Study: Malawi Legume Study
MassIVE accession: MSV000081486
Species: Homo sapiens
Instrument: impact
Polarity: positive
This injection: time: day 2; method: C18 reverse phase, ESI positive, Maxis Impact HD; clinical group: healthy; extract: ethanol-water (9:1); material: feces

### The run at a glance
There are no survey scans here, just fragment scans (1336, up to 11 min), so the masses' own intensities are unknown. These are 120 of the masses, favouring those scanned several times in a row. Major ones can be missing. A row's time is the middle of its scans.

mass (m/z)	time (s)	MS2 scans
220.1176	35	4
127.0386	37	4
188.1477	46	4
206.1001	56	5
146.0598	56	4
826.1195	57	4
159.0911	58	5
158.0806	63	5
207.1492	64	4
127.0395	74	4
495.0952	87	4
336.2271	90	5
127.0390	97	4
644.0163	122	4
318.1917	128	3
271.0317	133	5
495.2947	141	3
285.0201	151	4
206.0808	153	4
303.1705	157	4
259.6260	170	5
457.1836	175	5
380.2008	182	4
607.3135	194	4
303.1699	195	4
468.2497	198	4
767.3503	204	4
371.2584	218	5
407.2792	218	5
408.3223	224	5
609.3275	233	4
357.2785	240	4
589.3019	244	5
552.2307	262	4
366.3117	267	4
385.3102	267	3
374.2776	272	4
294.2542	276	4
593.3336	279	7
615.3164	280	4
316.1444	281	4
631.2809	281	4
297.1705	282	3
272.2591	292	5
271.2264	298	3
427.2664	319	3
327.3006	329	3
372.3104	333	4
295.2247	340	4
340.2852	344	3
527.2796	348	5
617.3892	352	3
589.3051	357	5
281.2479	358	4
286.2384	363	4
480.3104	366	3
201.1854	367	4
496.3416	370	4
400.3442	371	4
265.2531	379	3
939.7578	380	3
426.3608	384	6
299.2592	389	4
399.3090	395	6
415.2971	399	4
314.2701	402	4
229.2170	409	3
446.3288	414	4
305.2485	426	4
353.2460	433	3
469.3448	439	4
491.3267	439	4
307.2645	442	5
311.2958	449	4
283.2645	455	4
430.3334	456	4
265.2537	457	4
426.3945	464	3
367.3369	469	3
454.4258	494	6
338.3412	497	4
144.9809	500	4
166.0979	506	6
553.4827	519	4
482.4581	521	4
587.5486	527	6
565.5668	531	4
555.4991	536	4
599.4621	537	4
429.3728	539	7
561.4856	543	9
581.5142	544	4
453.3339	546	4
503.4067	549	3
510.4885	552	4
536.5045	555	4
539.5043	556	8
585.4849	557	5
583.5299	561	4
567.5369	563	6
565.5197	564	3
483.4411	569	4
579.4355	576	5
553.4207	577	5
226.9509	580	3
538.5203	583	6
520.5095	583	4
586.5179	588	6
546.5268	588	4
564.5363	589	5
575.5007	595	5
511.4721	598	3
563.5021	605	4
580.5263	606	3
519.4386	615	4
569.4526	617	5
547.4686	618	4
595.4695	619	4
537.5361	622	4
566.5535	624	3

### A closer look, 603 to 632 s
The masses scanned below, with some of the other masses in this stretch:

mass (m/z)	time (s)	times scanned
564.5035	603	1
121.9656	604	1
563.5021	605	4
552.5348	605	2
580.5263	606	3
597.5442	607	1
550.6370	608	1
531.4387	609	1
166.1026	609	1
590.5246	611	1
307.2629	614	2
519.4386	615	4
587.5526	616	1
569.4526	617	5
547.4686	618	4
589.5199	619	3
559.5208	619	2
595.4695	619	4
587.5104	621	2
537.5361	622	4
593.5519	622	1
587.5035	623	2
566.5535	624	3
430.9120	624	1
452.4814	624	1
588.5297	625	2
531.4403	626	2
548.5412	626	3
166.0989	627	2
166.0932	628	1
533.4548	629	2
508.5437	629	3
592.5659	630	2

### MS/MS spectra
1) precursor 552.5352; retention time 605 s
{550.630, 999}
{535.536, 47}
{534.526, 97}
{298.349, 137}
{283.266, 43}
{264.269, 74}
Best ion formula, uncertain: C35H70NO3+. Some main peaks are unassigned, so the spectrum may be mixed.

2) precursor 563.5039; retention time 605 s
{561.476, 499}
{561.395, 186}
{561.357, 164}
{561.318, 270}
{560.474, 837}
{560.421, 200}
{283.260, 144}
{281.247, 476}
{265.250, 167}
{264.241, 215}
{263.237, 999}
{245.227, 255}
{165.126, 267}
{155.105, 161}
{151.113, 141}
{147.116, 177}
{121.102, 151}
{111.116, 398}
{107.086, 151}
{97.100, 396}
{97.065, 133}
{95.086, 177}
Best ion formula, uncertain: C36H67O4+. (p = 0.89).
Peaks: 95.086: C7H11+ | 97.065: C6H9O+ | 97.100: C7H13+ | 107.086: C8H11+ | 111.116: C8H15+ | 121.102: C9H13+ | 147.116: C11H15+ | 151.113: C10H15O+ | 155.105: C9H15O2+ | 245.227: C18H29+ | 263.237: C18H31O+ | 281.247: C18H33O2+

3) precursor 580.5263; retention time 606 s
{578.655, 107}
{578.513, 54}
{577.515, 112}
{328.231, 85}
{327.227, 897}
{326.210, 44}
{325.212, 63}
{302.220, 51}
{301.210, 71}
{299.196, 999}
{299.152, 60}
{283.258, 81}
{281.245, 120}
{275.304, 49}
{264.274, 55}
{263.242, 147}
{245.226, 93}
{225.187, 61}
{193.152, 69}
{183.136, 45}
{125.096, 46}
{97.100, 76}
Best ion formula, uncertain: C36H70NO4+. This scan alone may not settle the call. Some main peaks are unassigned, so the spectrum may be mixed.

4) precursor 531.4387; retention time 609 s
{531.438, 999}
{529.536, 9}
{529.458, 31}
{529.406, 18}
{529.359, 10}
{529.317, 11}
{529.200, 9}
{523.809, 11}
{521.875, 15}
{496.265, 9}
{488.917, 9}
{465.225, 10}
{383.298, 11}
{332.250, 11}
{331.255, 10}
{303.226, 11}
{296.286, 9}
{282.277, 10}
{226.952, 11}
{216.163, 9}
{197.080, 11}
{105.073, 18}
Best ion formula, uncertain: C32H60NaO4+. Another ion of the same compound would help confirm this.

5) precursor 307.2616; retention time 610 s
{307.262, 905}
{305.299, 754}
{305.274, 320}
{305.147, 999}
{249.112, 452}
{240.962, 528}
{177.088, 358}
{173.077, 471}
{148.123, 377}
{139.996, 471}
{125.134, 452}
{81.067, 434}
Best ion formula, uncertain: C20H35O2+. This scan alone may not settle the call. Some main peaks are unassigned, so the spectrum may be mixed.

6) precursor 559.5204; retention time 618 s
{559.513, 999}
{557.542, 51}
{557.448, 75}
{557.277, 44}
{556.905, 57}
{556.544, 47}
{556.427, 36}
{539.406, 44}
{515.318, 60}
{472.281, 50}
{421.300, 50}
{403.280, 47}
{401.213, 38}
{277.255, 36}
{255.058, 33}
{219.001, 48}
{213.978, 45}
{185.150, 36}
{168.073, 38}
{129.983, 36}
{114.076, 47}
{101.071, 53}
Best ion formula, uncertain: C34H68N2NaO2+. Another ion of the same compound would help confirm this.

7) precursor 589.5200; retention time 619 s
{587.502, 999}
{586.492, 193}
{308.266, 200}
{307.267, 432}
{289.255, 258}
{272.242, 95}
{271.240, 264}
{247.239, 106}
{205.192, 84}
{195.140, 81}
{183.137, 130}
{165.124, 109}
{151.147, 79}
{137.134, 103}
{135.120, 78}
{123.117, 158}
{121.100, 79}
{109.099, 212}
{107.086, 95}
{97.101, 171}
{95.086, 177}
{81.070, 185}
Best ion formula, uncertain: C38H69O4+.

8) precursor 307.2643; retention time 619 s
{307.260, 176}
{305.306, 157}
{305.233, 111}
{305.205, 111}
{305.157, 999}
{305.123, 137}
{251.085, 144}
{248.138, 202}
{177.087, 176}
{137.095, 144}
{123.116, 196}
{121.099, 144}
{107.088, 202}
C20H35O2+; most likely C20H34O2 as [M+H]+. No structure assigned. Some main peaks are unassigned, so the spectrum may be mixed.

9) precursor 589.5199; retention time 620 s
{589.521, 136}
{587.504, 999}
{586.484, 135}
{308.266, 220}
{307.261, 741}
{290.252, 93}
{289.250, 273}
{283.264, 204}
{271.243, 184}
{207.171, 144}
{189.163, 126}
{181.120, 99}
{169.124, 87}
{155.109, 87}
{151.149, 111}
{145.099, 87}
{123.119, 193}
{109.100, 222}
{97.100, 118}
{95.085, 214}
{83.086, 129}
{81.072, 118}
Best ion formula, uncertain: C38H69O4+.

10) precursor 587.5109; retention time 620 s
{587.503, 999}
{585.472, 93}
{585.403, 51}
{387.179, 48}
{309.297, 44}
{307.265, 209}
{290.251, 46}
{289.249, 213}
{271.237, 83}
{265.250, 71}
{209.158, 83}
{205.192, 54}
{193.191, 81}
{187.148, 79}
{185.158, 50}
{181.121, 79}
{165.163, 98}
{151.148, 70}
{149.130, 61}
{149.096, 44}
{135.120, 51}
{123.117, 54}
Low-mass fragments fit 151.148 C11H19+, 123.117 C9H15+. No formula scored well. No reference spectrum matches.

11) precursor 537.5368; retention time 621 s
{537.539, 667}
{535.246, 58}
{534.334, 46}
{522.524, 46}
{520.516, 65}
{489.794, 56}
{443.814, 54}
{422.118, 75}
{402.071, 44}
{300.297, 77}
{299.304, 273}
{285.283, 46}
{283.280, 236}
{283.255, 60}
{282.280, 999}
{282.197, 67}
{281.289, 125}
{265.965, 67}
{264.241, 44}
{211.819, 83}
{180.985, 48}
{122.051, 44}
C34H69N2O2+; most likely C34H68N2O2 as [M+H]+. No structure assigned. (p = 0.86). Likely class: Fatty Acyls.
Peaks: 282.280: C18H36NO+ | 299.304: C18H39N2O+ | 537.539: precursor
Possible structures for C34H68N2O2 [M+H]+ (probability): N-[2-(hexadecanoylamino)ethyl]hexadecanamide, CCCCCCCCCCCCCCCC(=O)NCCNC(=O)CCCCCCCCCCCCCCC 0.39 | 2-hexyl-N-[2-(2-hexyldecanoylamino)ethyl]decanamide, CCCCCCCCC(CCCCCC)C(=O)NCCNC(=O)C(CCCCCC)CCCCCCCC 0.04 | none of these 0.57

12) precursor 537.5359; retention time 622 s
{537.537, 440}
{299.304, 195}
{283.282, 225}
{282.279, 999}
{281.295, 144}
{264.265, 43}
Tentatively N-[2-(hexadecanoylamino)ethyl]hexadecanamide, CCCCCCCCCCCCCCCC(=O)NCCNC(=O)CCCCCCCCCCCCCCC or a related isomer (C34H68N2O2, [M+H]+). (p = 0.59). Likely class: Fatty Acyls. This scan alone may not settle the call.
Peaks: 281.295: C18H37N2+ | 282.279: C18H36NO+ | 299.304: C18H39N2O+ | 537.537: precursor

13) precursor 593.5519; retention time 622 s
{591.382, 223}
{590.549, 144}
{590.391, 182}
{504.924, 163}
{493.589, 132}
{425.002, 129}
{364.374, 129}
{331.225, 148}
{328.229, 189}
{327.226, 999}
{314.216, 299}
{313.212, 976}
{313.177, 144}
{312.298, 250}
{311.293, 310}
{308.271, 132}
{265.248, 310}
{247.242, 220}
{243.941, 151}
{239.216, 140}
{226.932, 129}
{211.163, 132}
Best ion formula, uncertain: C38H73O4+. Some main peaks are unassigned, so the spectrum may be mixed.

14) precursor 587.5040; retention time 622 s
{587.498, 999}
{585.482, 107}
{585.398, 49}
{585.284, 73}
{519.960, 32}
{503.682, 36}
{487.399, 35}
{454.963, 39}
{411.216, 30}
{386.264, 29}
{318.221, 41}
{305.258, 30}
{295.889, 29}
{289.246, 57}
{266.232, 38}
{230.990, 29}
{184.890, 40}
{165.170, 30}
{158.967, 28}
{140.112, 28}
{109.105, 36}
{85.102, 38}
Best ion formula, uncertain: C36H68NaO4+. Another ion of the same compound would help confirm this.

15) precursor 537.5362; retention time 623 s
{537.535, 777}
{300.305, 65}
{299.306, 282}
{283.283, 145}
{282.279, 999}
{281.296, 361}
Tentatively N-[2-(hexadecanoylamino)ethyl]hexadecanamide, CCCCCCCCCCCCCCCC(=O)NCCNC(=O)CCCCCCCCCCCCCCC or a related isomer (C34H68N2O2, [M+H]+). (p = 0.66).
Peaks: 281.296: C18H37N2+ | 282.279: C18H36NO+ | 299.306: C18H39N2O+ | 537.535: precursor

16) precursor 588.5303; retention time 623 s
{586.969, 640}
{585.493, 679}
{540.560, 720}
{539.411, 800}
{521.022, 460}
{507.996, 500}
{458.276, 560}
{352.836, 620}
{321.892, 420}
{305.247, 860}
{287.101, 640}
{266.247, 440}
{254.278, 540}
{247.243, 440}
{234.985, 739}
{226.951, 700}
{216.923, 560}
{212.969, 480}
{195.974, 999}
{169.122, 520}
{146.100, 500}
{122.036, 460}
Composition C36H71NNaO3+; not identified further. Another ion of the same compound would help confirm this.

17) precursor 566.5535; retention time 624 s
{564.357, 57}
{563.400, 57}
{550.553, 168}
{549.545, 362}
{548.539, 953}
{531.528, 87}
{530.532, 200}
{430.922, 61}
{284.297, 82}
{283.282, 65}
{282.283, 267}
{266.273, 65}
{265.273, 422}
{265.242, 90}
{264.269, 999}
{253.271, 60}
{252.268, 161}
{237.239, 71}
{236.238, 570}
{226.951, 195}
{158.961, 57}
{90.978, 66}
Likely the lipid Cer 36:1;O2 (C36H71NO3, [M+H]+). (p = 0.79).
Peaks: 236.238: C16H30N+ | 252.268: C17H34N+ | 264.269: C18H34N+ | 530.532: C36H68NO+ (loss of 2 H2O) | 548.539: C36H70NO2+ (loss of H2O)

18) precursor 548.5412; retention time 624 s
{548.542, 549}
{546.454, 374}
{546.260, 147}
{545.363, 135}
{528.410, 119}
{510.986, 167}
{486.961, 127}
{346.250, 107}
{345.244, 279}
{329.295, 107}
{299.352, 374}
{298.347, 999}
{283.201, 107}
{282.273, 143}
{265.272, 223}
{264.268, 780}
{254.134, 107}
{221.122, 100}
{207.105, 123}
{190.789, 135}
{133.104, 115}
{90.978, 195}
Appears at about the same time as scan 17, and the two masses fit one molecule, C36H71NO3, as [M+H]+ there and [M+H-H2O]+ here. The ion is then C36H70NO2+.

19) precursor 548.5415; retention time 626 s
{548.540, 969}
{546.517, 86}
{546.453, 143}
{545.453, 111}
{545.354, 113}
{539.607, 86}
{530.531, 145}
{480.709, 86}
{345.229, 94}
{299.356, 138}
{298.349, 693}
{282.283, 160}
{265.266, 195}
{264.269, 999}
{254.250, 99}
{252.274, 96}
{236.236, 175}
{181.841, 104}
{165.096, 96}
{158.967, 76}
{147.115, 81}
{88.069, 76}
Comes out with scan 17, and together they fit one molecule, C36H71NO3, as [M+H]+ there and [M+H-H2O]+ here. So this ion is probably C36H70NO2+.

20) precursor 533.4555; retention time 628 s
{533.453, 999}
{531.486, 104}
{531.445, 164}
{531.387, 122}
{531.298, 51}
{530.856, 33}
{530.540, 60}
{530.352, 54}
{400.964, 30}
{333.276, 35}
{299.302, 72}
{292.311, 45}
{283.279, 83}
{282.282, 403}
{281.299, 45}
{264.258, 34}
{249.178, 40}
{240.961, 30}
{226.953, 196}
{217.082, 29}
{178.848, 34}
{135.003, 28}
Best ion formula, uncertain: C29H61N2O6+. This scan alone may not settle the call.

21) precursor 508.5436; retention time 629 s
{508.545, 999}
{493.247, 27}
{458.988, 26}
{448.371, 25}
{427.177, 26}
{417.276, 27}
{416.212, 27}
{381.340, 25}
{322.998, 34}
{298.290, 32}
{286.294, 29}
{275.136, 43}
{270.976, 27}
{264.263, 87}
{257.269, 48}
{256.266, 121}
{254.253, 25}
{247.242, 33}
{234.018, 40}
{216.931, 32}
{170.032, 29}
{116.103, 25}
Best ion formula, uncertain: C34H70NO+. The call may need more than this one scan.

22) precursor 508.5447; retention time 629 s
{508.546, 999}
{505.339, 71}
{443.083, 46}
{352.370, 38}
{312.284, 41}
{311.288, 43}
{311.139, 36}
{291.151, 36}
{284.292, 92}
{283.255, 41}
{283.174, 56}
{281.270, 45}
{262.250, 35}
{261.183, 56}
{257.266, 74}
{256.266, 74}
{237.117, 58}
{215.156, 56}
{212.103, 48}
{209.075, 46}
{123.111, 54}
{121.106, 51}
Best ion formula, uncertain: C34H70NO+.

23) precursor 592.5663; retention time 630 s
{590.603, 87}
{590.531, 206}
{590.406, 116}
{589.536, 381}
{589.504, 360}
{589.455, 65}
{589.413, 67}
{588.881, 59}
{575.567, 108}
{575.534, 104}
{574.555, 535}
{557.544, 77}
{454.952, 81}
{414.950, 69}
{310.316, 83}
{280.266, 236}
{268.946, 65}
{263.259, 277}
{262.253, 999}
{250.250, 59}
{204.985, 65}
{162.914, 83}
A weak lead: Cer 38:2;O2, C38H73NO3, [M+H]+.

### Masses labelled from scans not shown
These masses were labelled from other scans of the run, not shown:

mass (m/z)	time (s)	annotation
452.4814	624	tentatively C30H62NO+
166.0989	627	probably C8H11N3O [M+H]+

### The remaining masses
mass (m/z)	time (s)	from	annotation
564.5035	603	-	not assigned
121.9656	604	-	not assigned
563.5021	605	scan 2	tentatively C36H67O4+
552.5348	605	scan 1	tentatively C35H70NO3+ (the spectrum may be mixed)
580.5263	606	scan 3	tentatively C36H70NO4+ (the spectrum may be mixed)
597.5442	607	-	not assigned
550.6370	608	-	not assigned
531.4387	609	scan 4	tentatively C32H60NaO4+
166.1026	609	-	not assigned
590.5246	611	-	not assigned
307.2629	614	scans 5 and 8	probably C20H34O2 [M+H]+ (the spectrum may be mixed)
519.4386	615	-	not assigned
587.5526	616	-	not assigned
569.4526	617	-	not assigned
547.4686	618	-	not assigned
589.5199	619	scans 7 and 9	tentatively C38H69O4+
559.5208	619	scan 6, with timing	probably [M+Na]+ of the molecule that gives 537.5361 (tentatively N-[2-(hexadecanoylamino)ethyl]hexadecanamide or an isomer), usually a lab contaminant
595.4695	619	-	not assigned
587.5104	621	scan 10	not assigned
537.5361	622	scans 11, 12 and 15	tentatively N-[2-(hexadecanoylamino)ethyl]hexadecanamide or an isomer, C34H68N2O2 [M+H]+, usually a lab contaminant
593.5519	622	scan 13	tentatively C38H73O4+ (the spectrum may be mixed)
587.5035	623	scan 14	tentatively C36H68NaO4+
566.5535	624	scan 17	likely Cer 36:1;O2, C36H71NO3 [M+H]+
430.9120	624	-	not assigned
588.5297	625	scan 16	probably C36H71NNaO3+
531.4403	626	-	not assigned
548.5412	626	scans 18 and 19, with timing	probably [M+H-H2O]+ of the molecule that gives 566.5535 (likely Cer 36:1;O2)
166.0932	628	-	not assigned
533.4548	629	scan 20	tentatively C29H61N2O6+
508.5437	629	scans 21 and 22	tentatively C34H70NO+
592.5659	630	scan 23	tentatively Cer 38:2;O2, C38H73NO3 [M+H]+

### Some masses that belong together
- At 622 s, 2 masses probably come from one molecule, tentatively N-[2-(hexadecanoylamino)ethyl]hexadecanamide or an isomer (C34H68N2O2), usually a lab contaminant: 537.5361 [M+H]+ and 559.5208 [M+Na]+.
- At 624 s, 2 masses probably come from one molecule, likely Cer 36:1;O2 (C36H71NO3): 566.5535 [M+H]+ and 548.5412 [M+H-H2O]+.